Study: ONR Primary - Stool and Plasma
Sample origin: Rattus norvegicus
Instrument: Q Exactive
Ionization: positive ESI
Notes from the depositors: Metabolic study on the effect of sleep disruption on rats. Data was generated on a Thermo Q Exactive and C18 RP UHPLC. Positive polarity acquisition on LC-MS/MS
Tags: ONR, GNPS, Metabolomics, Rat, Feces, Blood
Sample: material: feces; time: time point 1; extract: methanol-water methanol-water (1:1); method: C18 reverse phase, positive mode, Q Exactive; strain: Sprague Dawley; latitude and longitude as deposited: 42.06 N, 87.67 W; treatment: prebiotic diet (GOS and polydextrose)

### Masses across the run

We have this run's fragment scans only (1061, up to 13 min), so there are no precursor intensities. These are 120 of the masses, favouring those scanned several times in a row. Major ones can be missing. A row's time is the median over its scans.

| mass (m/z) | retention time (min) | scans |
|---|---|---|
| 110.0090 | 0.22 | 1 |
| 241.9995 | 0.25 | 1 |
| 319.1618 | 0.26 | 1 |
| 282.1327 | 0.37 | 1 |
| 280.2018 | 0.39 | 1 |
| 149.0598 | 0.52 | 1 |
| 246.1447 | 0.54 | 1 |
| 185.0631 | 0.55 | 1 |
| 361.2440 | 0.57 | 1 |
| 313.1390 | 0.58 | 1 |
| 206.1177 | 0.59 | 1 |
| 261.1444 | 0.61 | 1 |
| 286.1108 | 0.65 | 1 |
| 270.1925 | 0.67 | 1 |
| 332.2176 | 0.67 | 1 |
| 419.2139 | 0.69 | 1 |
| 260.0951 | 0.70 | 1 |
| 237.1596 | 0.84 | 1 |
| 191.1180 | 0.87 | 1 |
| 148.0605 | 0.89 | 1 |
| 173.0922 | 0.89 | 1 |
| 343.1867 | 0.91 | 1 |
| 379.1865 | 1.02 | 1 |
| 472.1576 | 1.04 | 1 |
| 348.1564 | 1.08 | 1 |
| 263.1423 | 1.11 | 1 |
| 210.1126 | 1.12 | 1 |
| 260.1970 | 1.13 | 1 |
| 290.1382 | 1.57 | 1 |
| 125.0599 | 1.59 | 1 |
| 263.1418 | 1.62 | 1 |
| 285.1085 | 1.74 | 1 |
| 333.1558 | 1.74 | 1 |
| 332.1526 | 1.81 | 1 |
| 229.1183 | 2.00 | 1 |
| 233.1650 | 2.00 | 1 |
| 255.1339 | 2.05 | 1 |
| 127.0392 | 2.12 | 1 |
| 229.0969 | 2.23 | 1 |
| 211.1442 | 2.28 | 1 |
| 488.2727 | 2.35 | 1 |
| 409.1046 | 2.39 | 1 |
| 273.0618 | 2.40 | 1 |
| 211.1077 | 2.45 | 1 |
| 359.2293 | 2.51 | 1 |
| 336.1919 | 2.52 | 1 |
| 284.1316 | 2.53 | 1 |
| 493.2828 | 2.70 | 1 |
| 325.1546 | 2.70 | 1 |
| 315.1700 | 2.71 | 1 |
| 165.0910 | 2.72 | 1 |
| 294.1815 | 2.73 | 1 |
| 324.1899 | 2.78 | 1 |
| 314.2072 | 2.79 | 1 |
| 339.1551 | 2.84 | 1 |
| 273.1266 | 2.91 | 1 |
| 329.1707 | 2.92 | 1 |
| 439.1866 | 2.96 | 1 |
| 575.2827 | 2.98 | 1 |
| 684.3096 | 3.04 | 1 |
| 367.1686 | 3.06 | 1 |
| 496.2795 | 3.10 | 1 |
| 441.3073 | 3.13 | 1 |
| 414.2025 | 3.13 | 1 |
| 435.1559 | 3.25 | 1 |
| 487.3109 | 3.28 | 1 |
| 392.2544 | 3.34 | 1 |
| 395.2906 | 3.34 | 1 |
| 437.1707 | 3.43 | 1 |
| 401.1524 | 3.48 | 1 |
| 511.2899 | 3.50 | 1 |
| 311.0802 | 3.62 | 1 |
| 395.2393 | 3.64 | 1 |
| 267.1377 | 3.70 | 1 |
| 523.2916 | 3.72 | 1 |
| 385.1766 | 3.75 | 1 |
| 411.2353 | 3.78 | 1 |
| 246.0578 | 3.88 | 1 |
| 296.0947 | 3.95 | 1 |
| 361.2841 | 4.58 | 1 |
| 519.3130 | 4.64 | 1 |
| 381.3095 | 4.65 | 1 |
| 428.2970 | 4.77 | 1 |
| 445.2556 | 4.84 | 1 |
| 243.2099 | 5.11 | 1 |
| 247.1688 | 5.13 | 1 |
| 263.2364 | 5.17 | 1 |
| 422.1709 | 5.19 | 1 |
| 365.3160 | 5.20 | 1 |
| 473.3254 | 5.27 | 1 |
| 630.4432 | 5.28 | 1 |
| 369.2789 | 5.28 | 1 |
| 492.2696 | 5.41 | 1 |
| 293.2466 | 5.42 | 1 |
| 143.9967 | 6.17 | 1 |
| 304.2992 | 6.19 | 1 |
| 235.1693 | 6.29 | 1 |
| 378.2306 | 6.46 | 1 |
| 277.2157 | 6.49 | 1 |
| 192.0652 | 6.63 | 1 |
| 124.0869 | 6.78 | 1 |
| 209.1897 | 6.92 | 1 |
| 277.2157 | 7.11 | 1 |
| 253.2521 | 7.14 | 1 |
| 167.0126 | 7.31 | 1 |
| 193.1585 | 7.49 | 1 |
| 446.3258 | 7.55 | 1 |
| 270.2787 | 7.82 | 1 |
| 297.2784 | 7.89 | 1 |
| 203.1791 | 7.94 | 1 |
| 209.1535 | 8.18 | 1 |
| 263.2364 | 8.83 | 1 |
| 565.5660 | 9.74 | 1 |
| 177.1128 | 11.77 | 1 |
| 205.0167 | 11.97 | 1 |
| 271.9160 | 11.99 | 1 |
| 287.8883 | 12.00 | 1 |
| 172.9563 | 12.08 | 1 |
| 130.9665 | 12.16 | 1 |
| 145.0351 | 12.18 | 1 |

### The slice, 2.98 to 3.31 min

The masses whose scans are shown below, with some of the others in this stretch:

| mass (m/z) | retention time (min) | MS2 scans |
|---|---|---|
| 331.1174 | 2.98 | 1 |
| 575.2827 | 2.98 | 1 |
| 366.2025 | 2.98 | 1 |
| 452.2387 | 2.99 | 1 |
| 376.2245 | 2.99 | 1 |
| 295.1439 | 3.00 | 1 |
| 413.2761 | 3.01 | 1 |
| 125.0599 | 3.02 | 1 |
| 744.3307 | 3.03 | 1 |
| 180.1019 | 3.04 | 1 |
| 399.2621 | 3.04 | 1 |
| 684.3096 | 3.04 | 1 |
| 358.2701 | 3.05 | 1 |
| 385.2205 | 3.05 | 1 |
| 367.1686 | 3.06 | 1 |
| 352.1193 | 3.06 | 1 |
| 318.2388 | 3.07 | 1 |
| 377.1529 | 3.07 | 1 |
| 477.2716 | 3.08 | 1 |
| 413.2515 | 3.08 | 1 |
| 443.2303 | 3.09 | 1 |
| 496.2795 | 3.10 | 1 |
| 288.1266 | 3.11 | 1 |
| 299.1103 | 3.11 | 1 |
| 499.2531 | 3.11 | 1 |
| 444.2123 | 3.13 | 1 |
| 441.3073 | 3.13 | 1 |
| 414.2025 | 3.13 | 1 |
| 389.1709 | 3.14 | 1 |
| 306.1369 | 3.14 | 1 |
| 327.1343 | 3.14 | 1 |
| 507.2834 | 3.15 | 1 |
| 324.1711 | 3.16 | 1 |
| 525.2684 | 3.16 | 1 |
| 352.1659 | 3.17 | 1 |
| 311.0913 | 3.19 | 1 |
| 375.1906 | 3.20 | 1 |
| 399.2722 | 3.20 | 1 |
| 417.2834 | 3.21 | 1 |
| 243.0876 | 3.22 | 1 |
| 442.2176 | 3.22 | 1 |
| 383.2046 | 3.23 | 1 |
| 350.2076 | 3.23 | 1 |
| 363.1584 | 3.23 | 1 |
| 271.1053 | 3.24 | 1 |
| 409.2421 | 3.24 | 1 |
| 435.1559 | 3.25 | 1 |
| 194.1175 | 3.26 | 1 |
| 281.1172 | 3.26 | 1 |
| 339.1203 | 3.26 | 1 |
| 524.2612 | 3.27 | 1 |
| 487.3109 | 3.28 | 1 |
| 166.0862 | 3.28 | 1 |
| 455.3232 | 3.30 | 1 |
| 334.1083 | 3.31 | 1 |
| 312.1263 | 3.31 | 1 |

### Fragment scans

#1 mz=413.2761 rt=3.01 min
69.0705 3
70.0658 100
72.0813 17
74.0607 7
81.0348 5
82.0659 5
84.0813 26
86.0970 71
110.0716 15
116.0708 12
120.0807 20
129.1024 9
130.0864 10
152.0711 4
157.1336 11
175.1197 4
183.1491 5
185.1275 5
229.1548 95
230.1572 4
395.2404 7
Ion C20H37N4O5+, likely [M+H]+ of C20H36N4O5; structure open. Confidence 0.98. Class: Polypeptides.
Fragment ions: m/z 70.0658 C4H8N+ | m/z 72.0813 C4H10N+ | m/z 74.0607 C3H8NO+ | m/z 82.0659 C5H8N+ | m/z 84.0813 C5H10N+ | m/z 86.0970 C5H12N+ | m/z 110.0716 C5H8N3+ | m/z 116.0708 C5H10NO2+ | m/z 120.0807 C8H10N+ | m/z 129.1024 C6H13N2O+ | m/z 130.0864 C6H12NO2+ | m/z 152.0711 C8H10NO2+ | m/z 157.1336 C8H17N2O+ | m/z 183.1491 C10H19N2O+ | m/z 229.1548 C11H21N2O3+ loss of C9H16N2O2

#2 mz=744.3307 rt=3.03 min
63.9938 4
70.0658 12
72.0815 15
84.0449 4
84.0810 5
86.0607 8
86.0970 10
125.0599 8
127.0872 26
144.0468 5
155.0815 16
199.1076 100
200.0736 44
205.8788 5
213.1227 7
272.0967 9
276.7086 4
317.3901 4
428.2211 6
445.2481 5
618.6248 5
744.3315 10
Formula only (level 4): C39H43F2N7O6, [M+H]+.
Fragment ions: m/z 70.0658 C4H8N+ | m/z 72.0815 C4H10N+ | m/z 84.0449 C4H6NO+ | m/z 84.0810 C5H10N+ | m/z 86.0607 C4H8NO+ | m/z 86.0970 C5H12N+ | m/z 125.0599 C7H9O2+ | m/z 127.0872 C6H11N2O+ | m/z 155.0815 C7H11N2O2+ | m/z 199.1076 C9H15N2O3+ | m/z 272.0967 C10H12F2N5O2+ | m/z 744.3315 C39H44F2N7O6+ (precursor)

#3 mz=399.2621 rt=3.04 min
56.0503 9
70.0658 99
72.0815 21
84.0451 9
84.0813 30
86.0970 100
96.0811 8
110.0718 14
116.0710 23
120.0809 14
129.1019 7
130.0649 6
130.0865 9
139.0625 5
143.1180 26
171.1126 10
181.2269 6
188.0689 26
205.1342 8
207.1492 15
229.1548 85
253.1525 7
Ion C19H35N4O5+, likely [M+H]+ of C19H34N4O5; structure open. Confidence 0.96. Class: Polypeptides.
Fragment ions: m/z 56.0503 C3H6N+ | m/z 70.0658 C4H8N+ | m/z 72.0815 C4H10N+ | m/z 84.0451 C4H6NO+ | m/z 84.0813 C5H10N+ | m/z 86.0970 C5H12N+ | m/z 96.0811 C6H10N+ | m/z 110.0718 C5H8N3+ | m/z 116.0710 C5H10NO2+ | m/z 120.0809 C8H10N+ | m/z 129.1019 C6H13N2O+ | m/z 130.0649 C9H8N+ | m/z 130.0865 C6H12NO2+ | m/z 139.0625 C5H7N4O+ | m/z 143.1180 C7H15N2O+ | m/z 171.1126 C8H15N2O2+ | m/z 205.1342 C12H17N2O+ loss of C7H18N2O4 | m/z 207.1492 C12H19N2O+ loss of C7H16N2O4 | m/z 229.1548 C11H21N2O3+ loss of C8H14N2O2
Chance of each structure for C19H34N4O5 [M+H]+: CCC(C)C(NC(=O)CN)C(=O)NC(C(=O)N1CCCC1C(=O)O)C(C)CC (in silico) (7%) | CCC(C)C(NC(=O)CN)C(=O)NC(CC(C)C)C(=O)N1CCCC1C(=O)O (in silico) (6%) | other (87%)

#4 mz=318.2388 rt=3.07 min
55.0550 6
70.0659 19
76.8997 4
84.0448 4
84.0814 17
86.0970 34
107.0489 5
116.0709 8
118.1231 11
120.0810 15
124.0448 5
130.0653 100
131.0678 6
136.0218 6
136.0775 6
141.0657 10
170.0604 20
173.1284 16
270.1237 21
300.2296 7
Ion C15H32N3O4+, likely [M+H]+ of C15H31N3O4; structure open. A better scan would help confirm this. Confidence 0.81.
Fragment ions: m/z 55.0550 C4H7+ | m/z 70.0659 C4H8N+ | m/z 84.0814 C5H10N+ | m/z 86.0970 C5H12N+ | m/z 107.0489 C7H7O+ | m/z 116.0709 C5H10NO2+ | m/z 118.1231 C6H16NO+ | m/z 120.0810 C8H10N+ | m/z 130.0653 C9H8N+ | m/z 141.0657 C6H9N2O2+ | m/z 173.1284 C8H17N2O2+ loss of C7H15NO2 | m/z 300.2296 C15H30N3O3+ loss of H2O

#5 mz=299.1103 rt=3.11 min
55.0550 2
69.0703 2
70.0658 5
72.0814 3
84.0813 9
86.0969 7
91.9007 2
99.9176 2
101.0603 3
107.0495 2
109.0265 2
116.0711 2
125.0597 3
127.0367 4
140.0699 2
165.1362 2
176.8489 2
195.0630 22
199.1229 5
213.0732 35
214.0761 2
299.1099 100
Fragments with one fitting formula: 107.0495 C7H7O+, 101.0603 C5H9O2+, 86.0969 C5H12N+, 84.0813 C5H10N+, 72.0814 C4H10N+, 70.0658 C4H8N+, 69.0703 C5H9+, 55.0550 C4H7+. Possible markers: 86.0969 (leucine or isoleucine immonium), 84.0813 (lysine or pipecolate immonium). No formula scored well. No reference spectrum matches.

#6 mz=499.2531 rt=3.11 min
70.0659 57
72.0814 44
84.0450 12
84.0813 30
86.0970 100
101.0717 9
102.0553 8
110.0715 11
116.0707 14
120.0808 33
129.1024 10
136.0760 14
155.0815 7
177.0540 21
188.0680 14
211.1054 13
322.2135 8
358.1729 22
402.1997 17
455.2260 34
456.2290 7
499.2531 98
Ion C24H36N4NaO6+, likely [M+Na]+ of C24H36N4O6; structure open. A better scan would help confirm this. Confidence 0.88.
Fragment ions: m/z 70.0659 C4H8N+ | m/z 72.0814 C4H10N+ | m/z 84.0450 C4H6NO+ | m/z 84.0813 C5H10N+ | m/z 86.0970 C5H12N+ | m/z 101.0717 C4H9N2O+ | m/z 102.0553 C4H8NO2+ | m/z 110.0715 C5H8N3+ | m/z 116.0707 C5H10NO2+ | m/z 120.0808 C8H10N+ | m/z 129.1024 C6H13N2O+ | m/z 136.0760 C8H10NO+ | m/z 155.0815 C7H11N2O2+ | m/z 188.0680 C9H11NNaO2+ | m/z 211.1054 C8H16N2NaO3+ | m/z 358.1729 C17H25N3NaO4+ loss of C7H11NO2 | m/z 402.1997 C19H29N3NaO5+ loss of C5H7NO | m/z 455.2260 C22H32N4NaO5+ loss of C2H4O | m/z 499.2531 C24H36N4NaO6+ (precursor)
Chance of each structure for C24H36N4O6 [M+Na]+: CCC(C)C(NC(=O)C(N)C(C)O)C(=O)NC(Cc1ccccc1)C(=O)N1CCCC1C(=O)O (in silico) (7%) | CC(C)CC(NC(=O)C(N)C(C)O)C(=O)NC(Cc1ccccc1)C(=O)N1CCCC1C(=O)O (in silico) (4%) | other (89%)

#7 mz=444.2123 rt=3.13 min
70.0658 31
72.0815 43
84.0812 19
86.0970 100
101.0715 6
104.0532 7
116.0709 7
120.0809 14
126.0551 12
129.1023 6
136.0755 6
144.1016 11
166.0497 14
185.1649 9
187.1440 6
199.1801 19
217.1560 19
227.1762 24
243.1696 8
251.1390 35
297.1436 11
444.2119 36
Ion C23H30N3O6+, likely [M+H]+ of C23H29N3O6; structure open. Confidence 0.86. Class: Carboxylic acids and derivatives. A better scan would help confirm this.
Fragment ions: m/z 70.0658 C4H8N+ | m/z 72.0815 C4H10N+ | m/z 84.0812 C5H10N+ | m/z 86.0970 C5H12N+ | m/z 101.0715 C4H9N2O+ | m/z 116.0709 C5H10NO2+ | m/z 120.0809 C8H10N+ | m/z 126.0551 C6H8NO2+ | m/z 129.1023 C6H13N2O+ | m/z 136.0755 C8H10NO+ | m/z 144.1016 C7H14NO2+ | m/z 166.0497 C8H8NO3+ | m/z 185.1649 C10H21N2O+ | m/z 187.1440 C9H19N2O2+ | m/z 199.1801 C11H23N2O+ | m/z 217.1560 C10H21N2O3+ | m/z 227.1762 C12H23N2O2+ | m/z 243.1696 C12H23N2O3+ | m/z 251.1390 C13H19N2O3+ loss of C10H11NO3 | m/z 297.1436 C14H21N2O5+ loss of C9H9NO | m/z 444.2119 C23H30N3O6+ (precursor)

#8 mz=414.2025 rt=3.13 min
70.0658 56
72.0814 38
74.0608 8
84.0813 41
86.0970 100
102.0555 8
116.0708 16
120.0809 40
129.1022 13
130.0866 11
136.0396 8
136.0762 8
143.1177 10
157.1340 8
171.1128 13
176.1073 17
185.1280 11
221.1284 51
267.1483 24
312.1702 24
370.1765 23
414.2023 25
Tentatively Phe-Thr-Phe, CC(O)C(NC(=O)C(N)Cc1ccccc1)C(=O)NC(Cc1ccccc1)C(=O)O or a related isomer (C22H27N3O5, [M+H]+). Confidence 0.51. Class: Polypeptides.
Fragment ions: m/z 70.0658 C4H8N+ | m/z 72.0814 C4H10N+ | m/z 74.0608 C3H8NO+ | m/z 84.0813 C5H10N+ | m/z 86.0970 C5H12N+ | m/z 102.0555 C4H8NO2+ | m/z 116.0708 C5H10NO2+ | m/z 120.0809 C8H10N+ | m/z 129.1022 C6H13N2O+ | m/z 130.0866 C6H12NO2+ | m/z 136.0396 C7H6NO2+ | m/z 136.0762 C8H10NO+ | m/z 143.1177 C7H15N2O+ | m/z 157.1340 C8H17N2O+ | m/z 171.1128 C8H15N2O2+ | m/z 176.1073 C11H14NO+ | m/z 185.1280 C9H17N2O2+ | m/z 221.1284 C12H17N2O2+ loss of C10H11NO3 | m/z 267.1483 C17H19N2O+ loss of C5H9NO4 | m/z 312.1702 C18H22N3O2+ loss of C4H6O3 | m/z 370.1765 C20H24N3O4+ loss of C2H4O | m/z 414.2023 C22H28N3O5+ (precursor)
Chance of each structure for C22H27N3O5 [M+H]+: Phe-Thr-Phe, CC(O)C(NC(=O)C(N)Cc1ccccc1)C(=O)NC(Cc1ccccc1)C(=O)O (11%) | Thr-Phe-Phe, CC(O)C(N)C(=O)NC(Cc1ccccc1)C(=O)NC(Cc1ccccc1)C(=O)O (3%) | other (86%)

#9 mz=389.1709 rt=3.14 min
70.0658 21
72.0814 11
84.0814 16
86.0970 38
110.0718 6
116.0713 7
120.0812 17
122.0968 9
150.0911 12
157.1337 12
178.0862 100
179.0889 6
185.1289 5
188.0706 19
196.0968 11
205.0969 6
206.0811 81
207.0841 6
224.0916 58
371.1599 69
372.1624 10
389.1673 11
Best ion formula, uncertain: C20H25N2O6+. A better scan would help confirm this. Confidence 0.88.
Fragment ions: m/z 70.0658 C4H8N+ | m/z 72.0814 C4H10N+ | m/z 84.0814 C5H10N+ | m/z 86.0970 C5H12N+ | m/z 116.0713 C5H10NO2+ | m/z 120.0812 C8H10N+ | m/z 122.0968 C8H12N+ | m/z 150.0911 C9H12NO+ | m/z 157.1337 C8H17N2O+ | m/z 178.0862 C10H12NO2+ | m/z 185.1289 C9H17N2O2+ | m/z 188.0706 C11H10NO2+ | m/z 196.0968 C10H14NO3+ loss of C10H11NO3 | m/z 205.0969 C11H13N2O2+ loss of C9H12O4 | m/z 206.0811 C11H12NO3+ loss of C9H13NO3 | m/z 224.0916 C11H14NO4+ loss of C9H11NO2 | m/z 371.1599 C20H23N2O5+ loss of H2O | m/z 389.1673 C20H25N2O6+ (precursor)

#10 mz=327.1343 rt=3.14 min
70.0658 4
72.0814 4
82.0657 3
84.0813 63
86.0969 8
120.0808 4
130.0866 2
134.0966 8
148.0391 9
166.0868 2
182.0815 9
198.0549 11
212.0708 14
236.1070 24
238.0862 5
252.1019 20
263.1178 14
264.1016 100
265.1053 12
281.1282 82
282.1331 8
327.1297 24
Ion C18H19N2O4+, likely [M+H]+ of C18H18N2O4; structure open. Confidence 0.83.
Fragment ions: m/z 70.0658 C4H8N+ | m/z 72.0814 C4H10N+ | m/z 84.0813 C5H10N+ | m/z 86.0969 C5H12N+ | m/z 134.0966 C9H12N+ loss of C9H7NO4 | m/z 148.0391 C8H6NO2+ loss of C10H13NO2 | m/z 182.0815 C9H12NO3+ loss of C9H7NO | m/z 198.0549 C12H8NO2+ loss of C6H11NO2 | m/z 212.0708 C13H10NO2+ loss of C5H9NO2 | m/z 236.1070 C16H14NO+ loss of C2H5NO3 | m/z 238.0862 C15H12NO2+ loss of C3H7NO2 | m/z 252.1019 C16H14NO2+ loss of C2H5NO2 | m/z 263.1178 C17H15N2O+ loss of CH2O2 + H2O | m/z 264.1016 C17H14NO2+ loss of CH5NO2 | m/z 281.1282 C17H17N2O2+ loss of CH2O2
Chance of each structure for C18H18N2O4 [M+H]+: NC(CCCCN1C(=O)c2cccc3cccc(c23)C1=O)C(=O)O (in silico) (18%) | other (82%)

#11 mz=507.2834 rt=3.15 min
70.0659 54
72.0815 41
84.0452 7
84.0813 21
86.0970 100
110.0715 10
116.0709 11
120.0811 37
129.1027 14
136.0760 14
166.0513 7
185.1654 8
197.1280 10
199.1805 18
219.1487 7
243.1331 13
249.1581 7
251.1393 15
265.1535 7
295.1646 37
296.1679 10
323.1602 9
Ion C25H39N4O7+, likely [M+H]+ of C25H38N4O7; structure open. Confidence 0.92.
Fragment ions: m/z 70.0659 C4H8N+ | m/z 72.0815 C4H10N+ | m/z 84.0452 C4H6NO+ | m/z 84.0813 C5H10N+ | m/z 86.0970 C5H12N+ | m/z 110.0715 C5H8N3+ | m/z 116.0709 C5H10NO2+ | m/z 120.0811 C8H10N+ | m/z 129.1027 C6H13N2O+ | m/z 136.0760 C8H10NO+ | m/z 185.1654 C10H21N2O+ | m/z 197.1280 C10H17N2O2+ | m/z 199.1805 C11H23N2O+ | m/z 219.1487 C13H19N2O+ | m/z 251.1393 C13H19N2O3+ | m/z 295.1646 C15H23N2O4+ | m/z 323.1602 C16H23N2O5+ loss of C9H16N2O2

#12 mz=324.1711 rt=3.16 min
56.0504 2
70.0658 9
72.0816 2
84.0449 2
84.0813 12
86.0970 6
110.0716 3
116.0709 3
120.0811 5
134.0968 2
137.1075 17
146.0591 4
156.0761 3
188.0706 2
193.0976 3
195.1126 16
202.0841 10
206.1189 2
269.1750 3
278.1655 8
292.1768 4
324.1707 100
Ion C19H22N3O2+, likely [M+H]+ of C19H21N3O2; structure open. A better scan would help confirm this. Confidence 0.75.
Fragment ions: m/z 56.0504 C3H6N+ | m/z 70.0658 C4H8N+ | m/z 72.0816 C4H10N+ | m/z 84.0449 C4H6NO+ | m/z 84.0813 C5H10N+ | m/z 86.0970 C5H12N+ | m/z 110.0716 C5H8N3+ | m/z 116.0709 C5H10NO2+ | m/z 120.0811 C8H10N+ | m/z 134.0968 C9H12N+ loss of C10H10N2O2 | m/z 137.1075 C8H13N2+ loss of C11H9NO2 | m/z 156.0761 C6H10N3O2+ loss of C13H12 | m/z 188.0706 C11H10NO2+ loss of C8H12N2 | m/z 193.0976 C10H13N2O2+ loss of C9H9N | m/z 195.1126 C10H15N2O2+ loss of C9H7N | m/z 206.1189 C12H16NO2+ loss of C7H6N2 | m/z 278.1655 C18H20N3+ loss of CH2O2 | m/z 324.1707 C19H22N3O2+ (precursor)

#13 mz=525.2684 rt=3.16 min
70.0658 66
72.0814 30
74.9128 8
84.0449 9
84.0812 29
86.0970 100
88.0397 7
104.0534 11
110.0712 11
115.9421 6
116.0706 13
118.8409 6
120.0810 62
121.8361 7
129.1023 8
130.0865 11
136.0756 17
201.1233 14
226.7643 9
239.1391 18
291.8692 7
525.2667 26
Fragments with one fitting formula: 130.0865 C6H12NO2+, 120.0810 C8H10N+, 116.0706 C5H10NO2+, 110.0712 C5H8N3+, 88.0397 C3H6NO2+, 86.0970 C5H12N+, 84.0812 C5H10N+, 84.0449 C4H6NO+, 72.0814 C4H10N+, 70.0658 C4H8N+. Possible markers: 120.0810 (phenylalanine immonium), 86.0970 (leucine or isoleucine immonium), 84.0812 (lysine or pipecolate immonium). No formula scored well. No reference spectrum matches.

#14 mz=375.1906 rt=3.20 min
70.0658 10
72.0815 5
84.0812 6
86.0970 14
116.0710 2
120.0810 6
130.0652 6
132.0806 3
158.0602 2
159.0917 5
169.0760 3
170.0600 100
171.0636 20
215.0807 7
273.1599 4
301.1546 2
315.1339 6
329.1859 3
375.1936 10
Fragments with one fitting formula: 130.0652 C9H8N+, 120.0810 C8H10N+, 86.0970 C5H12N+, 84.0812 C5H10N+, 70.0658 C4H8N+. No formula scored well. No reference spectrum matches.

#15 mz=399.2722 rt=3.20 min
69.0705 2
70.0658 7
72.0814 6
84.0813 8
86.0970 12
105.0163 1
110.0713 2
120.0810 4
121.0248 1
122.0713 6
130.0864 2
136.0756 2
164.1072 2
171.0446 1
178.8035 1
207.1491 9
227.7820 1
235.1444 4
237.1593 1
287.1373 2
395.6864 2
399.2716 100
Fragments with one fitting formula: 122.0713 C6H8N3+, 120.0810 C8H10N+, 110.0713 C5H8N3+, 86.0970 C5H12N+, 84.0813 C5H10N+, 72.0814 C4H10N+, 70.0658 C4H8N+, 69.0705 C5H9+. Possible markers: 120.0810 (phenylalanine immonium), 86.0970 (leucine or isoleucine immonium), 84.0813 (lysine or pipecolate immonium). No formula scored well. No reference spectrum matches.

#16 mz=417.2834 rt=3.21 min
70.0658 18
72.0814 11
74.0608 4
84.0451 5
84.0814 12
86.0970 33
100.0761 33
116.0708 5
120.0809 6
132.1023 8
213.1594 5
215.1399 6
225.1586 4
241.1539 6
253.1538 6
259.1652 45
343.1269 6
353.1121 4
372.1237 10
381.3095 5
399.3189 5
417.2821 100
Fragments with one fitting formula: 132.1023 C6H14NO2+, 120.0809 C8H10N+, 116.0708 C5H10NO2+, 100.0761 C5H10NO+, 86.0970 C5H12N+, 84.0814 C5H10N+, 84.0451 C4H6NO+, 74.0608 C3H8NO+, 72.0814 C4H10N+, 70.0658 C4H8N+. Possible markers: 86.0970 (leucine or isoleucine immonium), 84.0814 (lysine or pipecolate immonium), 70.0658 (proline immonium). No formula scored well. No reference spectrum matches.

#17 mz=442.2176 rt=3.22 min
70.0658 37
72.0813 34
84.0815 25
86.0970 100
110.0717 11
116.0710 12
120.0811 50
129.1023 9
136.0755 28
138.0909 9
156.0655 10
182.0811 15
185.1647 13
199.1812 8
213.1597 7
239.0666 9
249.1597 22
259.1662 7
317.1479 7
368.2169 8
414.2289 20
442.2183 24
Ranked ion formulas (unconfirmed): C20H32N3O8+, score 0.71. Top candidate: [M+H]+ of C20H31N3O8. Under C20H32N3O8+: peaks explained: 368.2169 C18H30N3O5+, 259.1662 C12H23N2O4+, 249.1597 C14H21N2O2+, 239.0666 C10H11N2O5+, 213.1597 C11H21N2O2+, 199.1812 C11H23N2O+, 185.1647 C10H21N2O+, 182.0811 C9H12NO3+, 156.0655 C7H10NO3+, 138.0909 C8H12NO+, 136.0755 C8H10NO+, 129.1023 C6H13N2O+, 120.0811 C8H10N+, 116.0710 C5H10NO2+, 110.0717 C5H8N3+, 86.0970 C5H12N+, 84.0815 C5H10N+, 72.0813 C4H10N+, 70.0658 C4H8N+. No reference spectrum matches.

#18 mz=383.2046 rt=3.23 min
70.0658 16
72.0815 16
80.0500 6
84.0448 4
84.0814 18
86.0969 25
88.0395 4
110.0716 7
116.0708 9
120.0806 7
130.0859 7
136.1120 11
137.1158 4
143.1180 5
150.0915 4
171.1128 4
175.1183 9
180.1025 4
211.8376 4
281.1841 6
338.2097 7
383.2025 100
Fragments with one fitting formula: 136.1120 C9H14N+, 120.0806 C8H10N+, 116.0708 C5H10NO2+, 88.0395 C3H6NO2+, 86.0969 C5H12N+, 84.0814 C5H10N+, 84.0448 C4H6NO+, 80.0500 C5H6N+, 72.0815 C4H10N+, 70.0658 C4H8N+. Possible markers: 120.0806 (phenylalanine immonium), 86.0969 (leucine or isoleucine immonium), 84.0814 (lysine or pipecolate immonium). No formula scored well. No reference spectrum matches.

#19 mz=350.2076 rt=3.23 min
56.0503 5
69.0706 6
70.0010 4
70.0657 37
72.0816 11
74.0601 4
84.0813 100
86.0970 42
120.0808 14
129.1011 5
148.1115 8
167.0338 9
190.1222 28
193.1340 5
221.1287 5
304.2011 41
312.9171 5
The ion is C18H28N3O4+. Confidence 0.98.
Fragment ions: m/z 56.0503 C3H6N+ | m/z 69.0706 C5H9+ | m/z 70.0657 C4H8N+ | m/z 72.0816 C4H10N+ | m/z 74.0601 C3H8NO+ | m/z 84.0813 C5H10N+ | m/z 86.0970 C5H12N+ | m/z 120.0808 C8H10N+ | m/z 148.1115 C10H14N+ | m/z 167.0338 C8H7O4+ loss of C10H21N3 | m/z 190.1222 C12H16NO+ loss of C6H12N2O3 | m/z 193.1340 C11H17N2O+ loss of C7H11NO3 | m/z 221.1287 C12H17N2O2+ loss of C6H11NO2 | m/z 304.2011 C17H26N3O2+ loss of CH2O2

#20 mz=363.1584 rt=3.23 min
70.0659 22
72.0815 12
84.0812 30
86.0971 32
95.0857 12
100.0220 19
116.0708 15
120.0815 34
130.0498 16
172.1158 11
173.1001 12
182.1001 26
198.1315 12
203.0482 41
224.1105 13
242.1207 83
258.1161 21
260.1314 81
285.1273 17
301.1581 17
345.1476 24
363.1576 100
Ion C15H27N2O6S+, likely [M+H]+ of C15H26N2O6S; structure open. Confidence 0.75.
Fragment ions: m/z 70.0659 C4H8N+ | m/z 72.0815 C4H10N+ | m/z 84.0812 C5H10N+ | m/z 86.0971 C5H12N+ | m/z 95.0857 C7H11+ | m/z 100.0220 C4H6NS+ | m/z 116.0708 C5H10NO2+ | m/z 120.0815 C8H10N+ | m/z 130.0498 C5H8NO3+ | m/z 172.1158 C9H18NS+ loss of C6H9NO6 | m/z 173.1001 C9H17OS+ loss of C6H10N2O5 | m/z 182.1001 C10H16NS+ loss of C5H11NO6 | m/z 198.1315 C11H20NS+ loss of C4H7NO6 | m/z 203.0482 C7H11N2O3S+ loss of C8H16O3 | m/z 224.1105 C12H18NOS+ loss of C3H9NO5 | m/z 242.1207 C12H20NO2S+ loss of C3H7NO4 | m/z 258.1161 C12H20NO3S+ loss of C3H7NO3 | m/z 260.1314 C12H22NO3S+ loss of C3H5NO3 | m/z 285.1273 C13H21N2O3S+ loss of C2H6O3 | m/z 301.1581 C14H25N2O3S+ loss of CH2O3 | m/z 345.1476 C15H25N2O5S+ loss of H2O | m/z 363.1576 C15H27N2O6S+ (precursor)

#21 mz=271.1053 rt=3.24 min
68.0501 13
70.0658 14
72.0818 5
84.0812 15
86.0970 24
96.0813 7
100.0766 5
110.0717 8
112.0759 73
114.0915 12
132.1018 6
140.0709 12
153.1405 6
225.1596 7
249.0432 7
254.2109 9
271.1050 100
Ion C13H16N2NaO3+, likely [M+Na]+ of C13H16N2O3; structure open. Another ion of the same compound would help confirm this. Confidence 0.84.
Fragment ions: m/z 68.0501 C4H6N+ | m/z 70.0658 C4H8N+ | m/z 72.0818 C4H10N+ loss of C9H6NNaO3 | m/z 84.0812 C5H10N+ loss of C8H6NNaO3 | m/z 86.0970 C5H12N+ loss of C8H4NNaO3 | m/z 96.0813 C6H10N+ loss of C7H6NNaO3 | m/z 100.0766 C5H10NO+ loss of C8H6NNaO2 | m/z 112.0759 C6H10NO+ loss of C7H6NNaO2 | m/z 114.0915 C6H12NO+ loss of C7H4NNaO2 | m/z 140.0709 C7H10NO2+ loss of C6H6NNaO | m/z 271.1050 C13H16N2NaO3+ (precursor)

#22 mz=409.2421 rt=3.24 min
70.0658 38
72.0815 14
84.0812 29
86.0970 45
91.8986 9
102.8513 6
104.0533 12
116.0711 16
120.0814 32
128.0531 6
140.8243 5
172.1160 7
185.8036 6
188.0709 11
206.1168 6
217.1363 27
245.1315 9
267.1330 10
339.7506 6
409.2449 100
Ion C18H34N4NaO5+, likely [M+Na]+ of C18H34N4O5; structure open. Another ion of the same compound would help confirm this. Confidence 0.85.
Fragment ions: m/z 70.0658 C4H8N+ | m/z 72.0815 C4H10N+ | m/z 84.0812 C5H10N+ | m/z 86.0970 C5H12N+ | m/z 116.0711 C5H10NO2+ | m/z 120.0814 C8H10N+ | m/z 188.0709 C11H10NO2+ | m/z 206.1168 C10H14N4O+• | m/z 267.1330 C11H20N2NaO4+ loss of C7H14N2O | m/z 409.2449 C18H34N4NaO5+ (precursor)

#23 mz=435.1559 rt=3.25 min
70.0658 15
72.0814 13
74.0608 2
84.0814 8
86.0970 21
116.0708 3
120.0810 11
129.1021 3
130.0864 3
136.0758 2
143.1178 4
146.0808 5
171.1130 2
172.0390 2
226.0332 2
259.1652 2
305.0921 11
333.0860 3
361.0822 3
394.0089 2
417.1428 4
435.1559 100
Ion C19H28N2NaO6S+, likely [M+Na]+ of C19H28N2O6S; structure open. A better scan would help confirm this. Confidence 0.82.
Fragment ions: m/z 70.0658 C4H8N+ | m/z 72.0814 C4H10N+ | m/z 74.0608 C3H8NO+ | m/z 84.0814 C5H10N+ | m/z 86.0970 C5H12N+ | m/z 116.0708 C5H10NO2+ | m/z 120.0810 C8H10N+ | m/z 129.1021 C6H13N2O+ | m/z 130.0864 C6H12NO2+ | m/z 136.0758 C8H10NO+ | m/z 143.1178 C7H15N2O+ | m/z 146.0808 C6H12NO3+ | m/z 171.1130 C8H15N2O2+ | m/z 172.0390 C10H6NO2+ | m/z 259.1652 C12H23N2O4+ loss of C7H5NaO2S | m/z 305.0921 C13H18N2NaO3S+ loss of C6H10O3 | m/z 361.0822 C15H18N2NaO5S+ loss of C4H10O | m/z 435.1559 C19H28N2NaO6S+ (precursor)
Chance of each structure for C19H28N2O6S [M+Na]+: CC(C)(CO)C(O)C(=O)NCCC(=O)NCCSC(=O)C(O)c1ccccc1 (in silico) (13%) | CC(C)(CO)C(O)C(=O)NCCC(=O)NCCSC(=O)Cc1ccc(O)cc1 (in silico) (4%) | other (83%)

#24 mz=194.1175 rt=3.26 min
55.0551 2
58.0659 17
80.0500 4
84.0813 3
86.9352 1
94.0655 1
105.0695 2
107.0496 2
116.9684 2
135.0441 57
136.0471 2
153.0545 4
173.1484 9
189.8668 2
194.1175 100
Tentatively (4-carboxyphenyl)methyl-trimethylazanium, C[N+](C)(C)Cc1ccc(C(=O)O)cc1 (C11H16NO2, [M]+). Confidence 0.55.
Fragment ions: m/z 58.0659 C3H8N+ loss of C8H8O2 | m/z 80.0500 C5H6N+ loss of C6H10O2 | m/z 84.0813 C5H10N+ loss of C6H6O2 | m/z 135.0441 C8H7O2+ loss of C3H9N | m/z 194.1175 C11H16NO2+ (precursor)
Chance of each structure for C11H16NO2 [M]+: (4-carboxyphenyl)methyl-trimethylazanium, C[N+](C)(C)Cc1ccc(C(=O)O)cc1 (55%) | (3-carboxyphenyl)methyl-trimethylazanium, C[N+](C)(C)Cc1cccc(C(=O)O)c1 (6%) | other (39%)

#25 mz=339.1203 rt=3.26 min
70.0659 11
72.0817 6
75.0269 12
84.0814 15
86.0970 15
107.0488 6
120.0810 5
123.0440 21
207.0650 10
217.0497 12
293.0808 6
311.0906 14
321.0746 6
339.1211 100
Neutral losses: C2H4 to 311.0906. Fragments with one fitting formula: 120.0810 C8H10N+, 86.0970 C5H12N+, 84.0814 C5H10N+, 72.0817 C4H10N+, 70.0659 C4H8N+. Possible markers: 120.0810 (phenylalanine immonium), 86.0970 (leucine or isoleucine immonium), 84.0814 (lysine or pipecolate immonium). No formula scored well. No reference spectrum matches.

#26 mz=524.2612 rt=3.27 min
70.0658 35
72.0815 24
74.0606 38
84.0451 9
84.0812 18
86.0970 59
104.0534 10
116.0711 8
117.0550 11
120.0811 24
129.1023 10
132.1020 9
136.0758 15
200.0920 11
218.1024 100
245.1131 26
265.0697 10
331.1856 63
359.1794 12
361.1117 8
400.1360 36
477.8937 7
Fragments with one fitting formula: 120.0811 C8H10N+, 117.0550 C5H9O3+, 116.0711 C5H10NO2+, 86.0970 C5H12N+, 84.0812 C5H10N+, 84.0451 C4H6NO+, 74.0606 C3H8NO+, 72.0815 C4H10N+, 70.0658 C4H8N+. Possible markers: 120.0811 (phenylalanine immonium), 86.0970 (leucine or isoleucine immonium), 84.0812 (lysine or pipecolate immonium). No formula scored well. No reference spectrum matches.

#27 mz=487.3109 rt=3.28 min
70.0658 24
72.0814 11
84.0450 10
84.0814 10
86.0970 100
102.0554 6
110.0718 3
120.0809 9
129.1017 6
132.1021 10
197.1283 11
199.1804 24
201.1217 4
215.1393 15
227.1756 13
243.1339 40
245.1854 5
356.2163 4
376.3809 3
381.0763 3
Ion C23H43N4O7+, likely [M+H]+ of C23H42N4O7; structure open. Confidence 0.95.
Fragment ions: m/z 70.0658 C4H8N+ | m/z 72.0814 C4H10N+ | m/z 84.0450 C4H6NO+ | m/z 84.0814 C5H10N+ | m/z 86.0970 C5H12N+ | m/z 102.0554 C4H8NO2+ | m/z 120.0809 C8H10N+ | m/z 129.1017 C6H13N2O+ | m/z 132.1021 C6H14NO2+ | m/z 197.1283 C10H17N2O2+ | m/z 199.1804 C11H23N2O+ | m/z 215.1393 C10H19N2O3+ | m/z 227.1756 C12H23N2O2+ | m/z 243.1339 C11H19N2O4+ | m/z 245.1854 C12H25N2O3+

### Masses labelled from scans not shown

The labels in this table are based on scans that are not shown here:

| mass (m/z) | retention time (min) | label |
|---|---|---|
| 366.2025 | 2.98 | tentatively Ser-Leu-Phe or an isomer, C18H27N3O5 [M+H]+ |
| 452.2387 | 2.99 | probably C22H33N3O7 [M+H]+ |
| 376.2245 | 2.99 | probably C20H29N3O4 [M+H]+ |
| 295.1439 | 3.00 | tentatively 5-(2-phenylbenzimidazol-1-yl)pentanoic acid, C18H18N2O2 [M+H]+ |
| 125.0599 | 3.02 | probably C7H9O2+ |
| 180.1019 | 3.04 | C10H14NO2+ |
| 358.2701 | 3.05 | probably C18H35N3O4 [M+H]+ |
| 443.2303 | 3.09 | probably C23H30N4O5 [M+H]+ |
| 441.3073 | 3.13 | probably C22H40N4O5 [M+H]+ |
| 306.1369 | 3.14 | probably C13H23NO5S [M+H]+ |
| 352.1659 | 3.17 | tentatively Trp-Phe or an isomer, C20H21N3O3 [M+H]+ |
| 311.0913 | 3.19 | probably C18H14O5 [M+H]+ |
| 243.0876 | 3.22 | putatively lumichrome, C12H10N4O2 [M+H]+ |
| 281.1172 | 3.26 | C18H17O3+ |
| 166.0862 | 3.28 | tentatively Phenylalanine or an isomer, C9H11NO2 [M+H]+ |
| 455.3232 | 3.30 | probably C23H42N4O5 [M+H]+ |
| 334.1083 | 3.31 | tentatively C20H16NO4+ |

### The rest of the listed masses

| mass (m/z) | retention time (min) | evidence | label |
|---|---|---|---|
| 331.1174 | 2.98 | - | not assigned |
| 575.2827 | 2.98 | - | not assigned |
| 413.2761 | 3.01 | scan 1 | probably C20H36N4O5 [M+H]+ |
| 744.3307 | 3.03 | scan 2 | probably C39H43F2N7O6 [M+H]+ |
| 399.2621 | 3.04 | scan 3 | probably C19H34N4O5 [M+H]+ |
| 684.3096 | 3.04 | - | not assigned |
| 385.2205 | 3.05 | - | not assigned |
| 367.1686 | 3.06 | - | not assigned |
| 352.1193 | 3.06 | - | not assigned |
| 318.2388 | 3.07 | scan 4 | probably C15H31N3O4 [M+H]+ |
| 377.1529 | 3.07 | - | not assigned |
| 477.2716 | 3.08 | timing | probably [M+H]+ of the molecule that gives 499.2531 (C24H36N4O6) |
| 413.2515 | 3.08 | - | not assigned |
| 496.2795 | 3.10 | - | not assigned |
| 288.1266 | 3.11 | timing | probably [M+H-H2O]+ of the molecule that gives 306.1369 (C13H23NO5S) |
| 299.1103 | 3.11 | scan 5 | not assigned |
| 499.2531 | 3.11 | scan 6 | probably C24H36N4O6 [M+Na]+ |
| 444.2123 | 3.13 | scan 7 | probably C23H29N3O6 [M+H]+ |
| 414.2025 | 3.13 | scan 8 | tentatively Phe-Thr-Phe or an isomer, C22H27N3O5 [M+H]+ |
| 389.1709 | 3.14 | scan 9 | tentatively C20H25N2O6+ |
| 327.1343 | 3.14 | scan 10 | probably C18H18N2O4 [M+H]+ |
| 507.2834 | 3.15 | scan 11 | probably C25H38N4O7 [M+H]+ |
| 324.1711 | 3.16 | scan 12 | probably C19H21N3O2 [M+H]+ |
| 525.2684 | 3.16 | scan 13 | not assigned |
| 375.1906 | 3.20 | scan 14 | not assigned |
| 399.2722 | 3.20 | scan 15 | not assigned |
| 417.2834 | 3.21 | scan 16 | not assigned |
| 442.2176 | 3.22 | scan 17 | not assigned |
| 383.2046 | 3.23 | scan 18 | not assigned |
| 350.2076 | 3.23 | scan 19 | C18H28N3O4+ |
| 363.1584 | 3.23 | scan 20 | probably C15H26N2O6S [M+H]+ |
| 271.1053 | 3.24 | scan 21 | probably C13H16N2O3 [M+Na]+ |
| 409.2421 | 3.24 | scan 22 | probably C18H34N4O5 [M+Na]+ |
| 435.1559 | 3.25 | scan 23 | probably C19H28N2O6S [M+Na]+ |
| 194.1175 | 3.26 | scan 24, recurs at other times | tentatively (4-carboxyphenyl)methyl-trimethylazanium, C11H16NO2 [M]+, usually a lab contaminant (perhaps background, or a peak's tail) |
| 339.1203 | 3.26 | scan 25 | not assigned |
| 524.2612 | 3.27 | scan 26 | not assigned |
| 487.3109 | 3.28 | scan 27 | probably C23H42N4O7 [M+H]+ |
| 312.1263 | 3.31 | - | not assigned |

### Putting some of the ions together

- At 3.11 min, 2 masses probably come from one molecule, C24H36N4O6: 499.2531 [M+Na]+ and 477.2716 [M+H]+.
- At 3.14 min, 2 masses probably come from one molecule, C13H23NO5S: 306.1369 [M+H]+ and 288.1266 [M+H-H2O]+.